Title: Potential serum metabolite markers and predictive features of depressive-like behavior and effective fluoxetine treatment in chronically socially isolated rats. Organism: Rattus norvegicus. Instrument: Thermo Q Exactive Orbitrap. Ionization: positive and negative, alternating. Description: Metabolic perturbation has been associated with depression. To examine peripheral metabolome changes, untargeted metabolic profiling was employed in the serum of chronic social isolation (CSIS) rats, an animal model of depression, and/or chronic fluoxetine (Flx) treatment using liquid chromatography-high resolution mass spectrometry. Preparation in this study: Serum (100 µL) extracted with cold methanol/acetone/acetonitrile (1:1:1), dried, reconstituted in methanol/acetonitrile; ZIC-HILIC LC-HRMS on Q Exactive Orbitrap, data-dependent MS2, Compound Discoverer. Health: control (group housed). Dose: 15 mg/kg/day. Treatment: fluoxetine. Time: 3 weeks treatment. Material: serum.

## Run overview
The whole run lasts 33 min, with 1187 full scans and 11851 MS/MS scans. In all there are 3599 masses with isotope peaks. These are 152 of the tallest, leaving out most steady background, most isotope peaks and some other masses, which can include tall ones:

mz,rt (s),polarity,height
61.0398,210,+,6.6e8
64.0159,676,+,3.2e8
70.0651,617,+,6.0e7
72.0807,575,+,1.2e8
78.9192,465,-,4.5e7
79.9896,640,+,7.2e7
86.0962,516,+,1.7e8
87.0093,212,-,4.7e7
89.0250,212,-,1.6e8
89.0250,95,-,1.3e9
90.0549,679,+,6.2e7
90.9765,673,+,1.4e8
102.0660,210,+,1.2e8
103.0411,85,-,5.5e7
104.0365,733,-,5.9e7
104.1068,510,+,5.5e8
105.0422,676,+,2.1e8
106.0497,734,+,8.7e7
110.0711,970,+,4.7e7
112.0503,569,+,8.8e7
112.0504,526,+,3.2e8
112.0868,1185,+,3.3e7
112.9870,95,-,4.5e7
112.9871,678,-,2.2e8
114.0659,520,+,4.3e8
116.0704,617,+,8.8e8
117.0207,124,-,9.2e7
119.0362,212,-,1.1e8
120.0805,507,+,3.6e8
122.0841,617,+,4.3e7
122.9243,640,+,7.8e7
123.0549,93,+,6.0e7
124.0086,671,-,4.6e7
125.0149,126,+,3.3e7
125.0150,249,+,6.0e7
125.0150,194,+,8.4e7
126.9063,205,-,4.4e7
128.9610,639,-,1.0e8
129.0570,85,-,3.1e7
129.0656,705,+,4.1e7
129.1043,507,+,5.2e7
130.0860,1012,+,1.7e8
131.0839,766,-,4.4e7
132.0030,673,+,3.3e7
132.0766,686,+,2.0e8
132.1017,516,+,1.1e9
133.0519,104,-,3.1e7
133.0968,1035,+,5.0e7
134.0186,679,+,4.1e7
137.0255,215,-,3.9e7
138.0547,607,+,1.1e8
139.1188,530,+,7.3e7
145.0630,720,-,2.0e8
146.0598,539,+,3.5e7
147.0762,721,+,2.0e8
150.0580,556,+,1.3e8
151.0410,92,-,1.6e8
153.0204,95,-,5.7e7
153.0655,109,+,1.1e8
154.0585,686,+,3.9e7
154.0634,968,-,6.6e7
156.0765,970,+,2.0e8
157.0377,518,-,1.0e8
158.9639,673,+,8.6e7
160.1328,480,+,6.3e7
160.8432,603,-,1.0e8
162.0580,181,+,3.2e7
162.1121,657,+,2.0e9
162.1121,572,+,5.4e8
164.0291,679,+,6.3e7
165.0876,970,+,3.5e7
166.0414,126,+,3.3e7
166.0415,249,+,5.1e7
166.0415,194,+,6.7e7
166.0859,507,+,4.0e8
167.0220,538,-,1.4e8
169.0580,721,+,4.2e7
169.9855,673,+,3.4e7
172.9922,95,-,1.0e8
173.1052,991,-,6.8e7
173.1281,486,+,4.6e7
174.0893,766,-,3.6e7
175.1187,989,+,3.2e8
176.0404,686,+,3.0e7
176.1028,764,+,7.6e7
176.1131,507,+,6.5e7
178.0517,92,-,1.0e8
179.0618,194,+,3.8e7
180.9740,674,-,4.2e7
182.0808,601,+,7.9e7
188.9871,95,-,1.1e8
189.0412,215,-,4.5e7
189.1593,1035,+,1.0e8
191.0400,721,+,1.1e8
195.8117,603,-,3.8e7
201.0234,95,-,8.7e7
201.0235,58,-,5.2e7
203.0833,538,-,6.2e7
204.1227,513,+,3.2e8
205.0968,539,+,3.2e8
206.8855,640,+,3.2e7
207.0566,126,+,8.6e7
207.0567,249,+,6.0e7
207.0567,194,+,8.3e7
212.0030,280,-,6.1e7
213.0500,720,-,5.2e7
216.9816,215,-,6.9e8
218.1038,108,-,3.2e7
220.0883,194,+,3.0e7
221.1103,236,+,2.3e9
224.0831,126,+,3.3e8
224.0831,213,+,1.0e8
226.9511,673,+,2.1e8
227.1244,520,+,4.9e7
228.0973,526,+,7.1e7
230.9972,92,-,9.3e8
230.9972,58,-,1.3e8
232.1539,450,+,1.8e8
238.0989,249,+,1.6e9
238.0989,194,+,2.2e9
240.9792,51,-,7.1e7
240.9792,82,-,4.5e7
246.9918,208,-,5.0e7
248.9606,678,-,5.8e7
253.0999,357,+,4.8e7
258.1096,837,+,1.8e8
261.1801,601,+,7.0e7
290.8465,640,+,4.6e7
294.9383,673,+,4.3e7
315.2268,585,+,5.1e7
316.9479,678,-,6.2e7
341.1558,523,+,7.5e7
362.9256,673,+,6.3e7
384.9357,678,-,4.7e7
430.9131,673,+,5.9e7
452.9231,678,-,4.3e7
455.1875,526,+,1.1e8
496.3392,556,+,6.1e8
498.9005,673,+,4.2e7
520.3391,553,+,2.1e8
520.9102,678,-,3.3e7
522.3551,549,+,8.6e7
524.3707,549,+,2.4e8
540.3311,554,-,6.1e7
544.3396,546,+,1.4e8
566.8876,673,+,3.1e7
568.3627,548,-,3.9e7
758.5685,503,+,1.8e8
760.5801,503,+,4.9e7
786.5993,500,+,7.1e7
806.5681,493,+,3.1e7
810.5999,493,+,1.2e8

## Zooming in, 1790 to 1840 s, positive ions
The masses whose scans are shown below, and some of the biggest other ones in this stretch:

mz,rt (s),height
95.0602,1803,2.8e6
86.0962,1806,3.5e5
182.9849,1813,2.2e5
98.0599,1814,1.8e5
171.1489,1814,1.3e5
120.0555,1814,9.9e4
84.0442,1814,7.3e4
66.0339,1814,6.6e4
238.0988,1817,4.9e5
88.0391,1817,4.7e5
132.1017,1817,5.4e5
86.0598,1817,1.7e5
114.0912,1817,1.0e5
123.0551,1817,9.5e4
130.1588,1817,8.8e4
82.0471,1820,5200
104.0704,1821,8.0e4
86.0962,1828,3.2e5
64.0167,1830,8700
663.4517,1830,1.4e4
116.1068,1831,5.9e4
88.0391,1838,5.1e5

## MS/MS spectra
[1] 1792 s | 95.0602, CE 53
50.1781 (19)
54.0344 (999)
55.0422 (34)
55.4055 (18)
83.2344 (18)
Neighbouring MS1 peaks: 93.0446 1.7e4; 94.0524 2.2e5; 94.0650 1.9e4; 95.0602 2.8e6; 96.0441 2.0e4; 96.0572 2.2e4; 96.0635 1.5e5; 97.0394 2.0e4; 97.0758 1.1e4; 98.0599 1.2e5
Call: The ion is C5H7N2+.
Peak assignments: 54.0344: C3H4N+ (C2H3N lost)

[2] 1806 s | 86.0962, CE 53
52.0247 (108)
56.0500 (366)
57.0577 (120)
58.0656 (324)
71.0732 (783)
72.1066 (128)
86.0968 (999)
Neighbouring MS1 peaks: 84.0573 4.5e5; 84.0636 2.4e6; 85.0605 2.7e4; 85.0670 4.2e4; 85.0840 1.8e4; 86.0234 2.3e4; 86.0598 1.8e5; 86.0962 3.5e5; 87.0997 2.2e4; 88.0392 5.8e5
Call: The ion is C5H12N+. Likely class: Organonitrogen compounds.
Peak assignments: 56.0500: C3H6N+ (C2H6 lost) | 58.0656: C3H8N+ (C2H4 lost) | 86.0968: C5H12N+ precursor

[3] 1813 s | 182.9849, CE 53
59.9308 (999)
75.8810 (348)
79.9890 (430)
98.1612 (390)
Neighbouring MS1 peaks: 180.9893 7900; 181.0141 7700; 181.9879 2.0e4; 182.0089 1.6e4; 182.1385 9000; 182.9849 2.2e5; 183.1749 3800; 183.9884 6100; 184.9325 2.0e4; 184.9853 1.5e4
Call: Likely inorganic or metal-containing ion. A better scan would help confirm this.

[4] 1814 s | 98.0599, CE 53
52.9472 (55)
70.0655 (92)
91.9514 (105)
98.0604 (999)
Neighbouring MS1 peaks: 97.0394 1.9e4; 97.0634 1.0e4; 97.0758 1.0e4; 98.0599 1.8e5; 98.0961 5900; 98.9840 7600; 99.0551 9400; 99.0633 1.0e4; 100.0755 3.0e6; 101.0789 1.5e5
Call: Best ion formula, uncertain: C5H8NO+.

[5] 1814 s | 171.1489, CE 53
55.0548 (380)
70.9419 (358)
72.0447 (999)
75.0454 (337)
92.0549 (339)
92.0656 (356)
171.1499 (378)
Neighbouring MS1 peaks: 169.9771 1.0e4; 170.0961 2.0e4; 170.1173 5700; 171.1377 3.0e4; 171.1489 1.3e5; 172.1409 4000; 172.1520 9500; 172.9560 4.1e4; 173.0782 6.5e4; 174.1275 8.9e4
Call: Best ion formula, uncertain: C9H19N2O+.

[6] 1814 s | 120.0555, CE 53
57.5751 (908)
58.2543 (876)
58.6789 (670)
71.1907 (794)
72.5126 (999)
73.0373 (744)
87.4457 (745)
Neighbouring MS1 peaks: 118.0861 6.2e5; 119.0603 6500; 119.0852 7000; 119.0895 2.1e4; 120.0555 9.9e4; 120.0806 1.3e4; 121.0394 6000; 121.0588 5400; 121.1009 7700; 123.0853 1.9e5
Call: Best ion formula, uncertain: C6H6N3+. Another ion of the same compound would help confirm this. Much of the strong signal is not assigned to this ion.

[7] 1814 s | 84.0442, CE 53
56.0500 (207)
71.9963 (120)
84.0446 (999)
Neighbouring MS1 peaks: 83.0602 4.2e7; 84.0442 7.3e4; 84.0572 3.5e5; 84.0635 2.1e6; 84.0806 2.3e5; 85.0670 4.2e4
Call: Ion C4H6NO+, likely [M+H]+ of C4H5NO; structure open. The spectrum may be mixed.
Peak assignments: 56.0500: C3H6N+ (CO lost) | 84.0446: C4H6NO+ precursor

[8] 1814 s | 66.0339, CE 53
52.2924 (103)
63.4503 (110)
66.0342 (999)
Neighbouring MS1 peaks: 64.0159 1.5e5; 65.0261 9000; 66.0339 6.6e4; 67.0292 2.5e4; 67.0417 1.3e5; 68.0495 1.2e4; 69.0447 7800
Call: Best ion formula, uncertain: C4H4N+. Another ion of the same compound would help confirm this.

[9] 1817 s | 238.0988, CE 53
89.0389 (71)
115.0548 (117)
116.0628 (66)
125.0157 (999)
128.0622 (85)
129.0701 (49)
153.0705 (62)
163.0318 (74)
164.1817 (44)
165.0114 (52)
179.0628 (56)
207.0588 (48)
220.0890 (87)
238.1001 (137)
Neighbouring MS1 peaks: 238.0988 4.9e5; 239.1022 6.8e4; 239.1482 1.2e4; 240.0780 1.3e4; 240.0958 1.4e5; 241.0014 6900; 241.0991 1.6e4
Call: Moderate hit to Ketamine, CNC1(c2ccccc2Cl)CCCCC1=O; C13H16ClNO as [M+H]+. The formula is firmer than the structure. Belongs to Benzene and substituted derivatives.
Peak assignments: 89.0389: C7H5+ (C6H12ClNO lost) | 115.0548: C9H7+ (C4H10ClNO lost) | 125.0157: C7H6Cl+ (C6H11NO lost) | 129.0701: C10H9+ (C3H8ClNO lost) | 163.0318: C10H8Cl+ (C3H9NO lost) | 165.0114: C9H6ClO+ (C4H11N lost) | 238.1001: C13H17ClNO+ precursor

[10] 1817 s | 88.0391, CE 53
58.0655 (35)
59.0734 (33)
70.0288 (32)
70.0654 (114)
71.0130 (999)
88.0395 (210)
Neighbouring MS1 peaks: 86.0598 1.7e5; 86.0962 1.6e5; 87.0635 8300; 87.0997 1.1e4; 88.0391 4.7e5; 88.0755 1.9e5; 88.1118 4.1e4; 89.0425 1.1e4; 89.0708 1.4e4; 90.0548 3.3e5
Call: The ion is C3H6NO2+.
Peak assignments: 71.0130: C3H3O2+ (NH3 lost) | 88.0395: C3H6NO2+ precursor

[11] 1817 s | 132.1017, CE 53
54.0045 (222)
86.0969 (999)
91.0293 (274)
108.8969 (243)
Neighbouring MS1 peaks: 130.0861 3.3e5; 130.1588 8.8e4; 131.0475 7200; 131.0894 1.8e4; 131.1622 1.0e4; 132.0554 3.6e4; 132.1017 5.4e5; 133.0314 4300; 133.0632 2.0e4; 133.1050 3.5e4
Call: Ion C6H14NO2+, likely [M+H]+ of C6H13NO2; structure open. Likely class: Carboxylic acids and derivatives.
Structure candidates for C6H13NO2 [M+H]+, most likely first: Isoleucine, CCC(C)C(N)C(=O)O 27% | Leucine, CC(C)CC(N)C(=O)O 4% | other 69%
Peak assignments: 86.0969: C5H12N+ (CH2O2 lost)

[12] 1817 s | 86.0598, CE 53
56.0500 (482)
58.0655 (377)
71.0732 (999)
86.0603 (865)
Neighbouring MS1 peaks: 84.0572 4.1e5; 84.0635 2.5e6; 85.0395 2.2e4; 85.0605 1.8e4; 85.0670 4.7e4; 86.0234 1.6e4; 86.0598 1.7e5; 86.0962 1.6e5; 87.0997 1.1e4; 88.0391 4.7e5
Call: Ion C4H8NO+, likely [M+H]+ of C4H7NO; structure open.

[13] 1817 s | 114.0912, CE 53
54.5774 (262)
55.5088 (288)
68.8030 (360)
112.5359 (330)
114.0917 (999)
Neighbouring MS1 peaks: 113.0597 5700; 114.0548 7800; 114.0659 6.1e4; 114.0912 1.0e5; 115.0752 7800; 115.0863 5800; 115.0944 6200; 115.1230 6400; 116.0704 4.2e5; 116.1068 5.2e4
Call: Best ion formula, uncertain: C6H12NO+. A better scan would help confirm this. Much of the strong signal is not assigned to this ion.

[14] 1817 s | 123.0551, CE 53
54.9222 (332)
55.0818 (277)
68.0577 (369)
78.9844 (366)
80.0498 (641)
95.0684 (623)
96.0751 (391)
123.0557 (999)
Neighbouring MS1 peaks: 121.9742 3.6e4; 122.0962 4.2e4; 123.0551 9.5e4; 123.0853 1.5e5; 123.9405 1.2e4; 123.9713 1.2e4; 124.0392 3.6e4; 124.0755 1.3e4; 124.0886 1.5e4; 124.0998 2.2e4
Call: [M+H]+ of C6H6N2O, probably Nicotinamide, NC(=O)c1cccnc1. The spectrum may be mixed.

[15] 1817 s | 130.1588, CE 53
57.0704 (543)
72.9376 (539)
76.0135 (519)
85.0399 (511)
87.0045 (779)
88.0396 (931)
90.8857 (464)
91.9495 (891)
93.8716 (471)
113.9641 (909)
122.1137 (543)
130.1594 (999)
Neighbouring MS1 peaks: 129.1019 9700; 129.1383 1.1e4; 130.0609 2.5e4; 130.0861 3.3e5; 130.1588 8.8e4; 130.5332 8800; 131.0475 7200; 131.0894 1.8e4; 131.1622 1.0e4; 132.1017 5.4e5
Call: Best ion formula, uncertain: C8H20N+. Much of the strong signal is not assigned to this ion. The spectrum may be mixed.

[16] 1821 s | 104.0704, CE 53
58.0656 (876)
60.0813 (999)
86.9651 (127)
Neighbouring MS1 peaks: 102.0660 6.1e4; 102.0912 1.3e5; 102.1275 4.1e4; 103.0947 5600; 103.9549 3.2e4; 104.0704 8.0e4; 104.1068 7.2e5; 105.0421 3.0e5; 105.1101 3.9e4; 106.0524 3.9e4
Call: Ion C4H10NO2+, likely [M+H]+ of C4H9NO2; structure open.
Structure candidates for C4H9NO2 [M+H]+, most likely first: N-Ethylglycine, CCNCC(=O)O 33% | Dimethylglycine, CN(C)CC(=O)O 9% | 3-amino-1-hydroxybutan-2-one, CC(N)C(=O)CO 4% | other 54%
Peak assignments: 58.0656: C3H8N+ (CH2O2 lost) | 60.0813: C3H10N+ (CO2 lost)

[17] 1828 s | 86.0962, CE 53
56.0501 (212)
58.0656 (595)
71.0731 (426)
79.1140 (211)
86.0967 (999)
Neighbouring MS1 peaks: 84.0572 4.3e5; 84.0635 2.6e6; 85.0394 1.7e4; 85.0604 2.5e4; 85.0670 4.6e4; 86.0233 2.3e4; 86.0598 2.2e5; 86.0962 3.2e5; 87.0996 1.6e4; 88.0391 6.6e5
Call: Ion C5H12N+, likely [M+H]+ of C5H11N; structure open.
Structure candidates for C5H11N [M+H]+, most likely first: N,N-dimethylcyclopropanamine, CN(C)C1CC1 17% | 2-ethyl-2-methylaziridine, CCC1(C)CN1 5% | 1-ethyl-2-methylaziridine, CCN1CC1C 5% | 1,2-dimethylcyclopropan-1-amine, CC1CC1(C)N 4% | other 69%
Peak assignments: 56.0501: C3H6N+ (C2H6 lost) | 58.0656: C3H8N+ (C2H4 lost) | 86.0967: C5H12N+ precursor

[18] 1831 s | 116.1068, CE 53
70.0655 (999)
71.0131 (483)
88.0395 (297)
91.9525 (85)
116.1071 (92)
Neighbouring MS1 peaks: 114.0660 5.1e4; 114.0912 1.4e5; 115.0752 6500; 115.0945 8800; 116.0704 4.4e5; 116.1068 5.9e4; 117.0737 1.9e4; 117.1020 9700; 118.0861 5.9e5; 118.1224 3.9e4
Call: The ion is C6H14NO+.
Peak assignments: 70.0655: C4H8N+ (C2H6O lost) | 116.1071: C6H14NO+ precursor

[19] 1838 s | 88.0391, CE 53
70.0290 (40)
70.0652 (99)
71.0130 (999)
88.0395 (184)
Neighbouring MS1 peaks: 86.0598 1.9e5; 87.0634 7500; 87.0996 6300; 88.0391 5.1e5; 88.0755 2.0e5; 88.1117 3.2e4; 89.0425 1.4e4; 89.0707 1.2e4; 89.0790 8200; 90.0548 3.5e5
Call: The ion is C3H6NO2+.
Peak assignments: 70.0290: C3H4NO+ (H2O lost) | 71.0130: C3H3O2+ (NH3 lost) | 88.0395: C3H6NO2+ precursor

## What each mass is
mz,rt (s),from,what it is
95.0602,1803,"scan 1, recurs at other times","C5H7N2+ (perhaps background, or a peak's tail)"
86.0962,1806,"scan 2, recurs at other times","C5H12N+ (perhaps background, or a peak's tail)"
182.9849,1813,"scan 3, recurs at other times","probably an inorganic or metal-containing ion (perhaps background, or a peak's tail)"
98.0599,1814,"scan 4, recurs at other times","tentatively C5H8NO+ (perhaps background, or a peak's tail)"
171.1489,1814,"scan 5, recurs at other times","tentatively C9H19N2O+ (perhaps background, or a peak's tail)"
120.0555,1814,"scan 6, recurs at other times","tentatively C6H6N3+ (the spectrum may be mixed) (perhaps background, or a peak's tail)"
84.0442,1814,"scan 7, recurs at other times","probably C4H5NO [M+H]+ (the spectrum may be mixed) (perhaps background, or a peak's tail)"
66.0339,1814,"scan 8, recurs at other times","tentatively C4H4N+ (perhaps background, or a peak's tail)"
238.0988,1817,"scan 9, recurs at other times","tentatively Ketamine or an isomer, C13H16ClNO [M+H]+ (perhaps background, or a peak's tail)"
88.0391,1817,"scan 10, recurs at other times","C3H6NO2+ (perhaps background, or a peak's tail)"
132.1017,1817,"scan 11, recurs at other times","probably C6H13NO2 [M+H]+ (perhaps background, or a peak's tail)"
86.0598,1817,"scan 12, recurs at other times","probably C4H7NO [M+H]+ (perhaps background, or a peak's tail)"
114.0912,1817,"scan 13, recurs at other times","tentatively C6H12NO+ (the spectrum may be mixed) (perhaps background, or a peak's tail)"
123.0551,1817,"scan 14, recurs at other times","likely Nicotinamide, C6H6N2O [M+H]+ (the spectrum may be mixed) (perhaps background, or a peak's tail)"
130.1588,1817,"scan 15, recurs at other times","tentatively C8H20N+ (the spectrum may be mixed) (perhaps background, or a peak's tail)"
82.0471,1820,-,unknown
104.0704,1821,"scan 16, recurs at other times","probably C4H9NO2 [M+H]+ (perhaps background, or a peak's tail)"
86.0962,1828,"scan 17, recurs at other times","probably C5H11N [M+H]+ (perhaps background, or a peak's tail)"
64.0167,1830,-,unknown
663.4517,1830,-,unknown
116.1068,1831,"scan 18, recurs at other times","C6H14NO+ (perhaps background, or a peak's tail)"
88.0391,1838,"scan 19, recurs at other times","C3H6NO2+ (perhaps background, or a peak's tail)"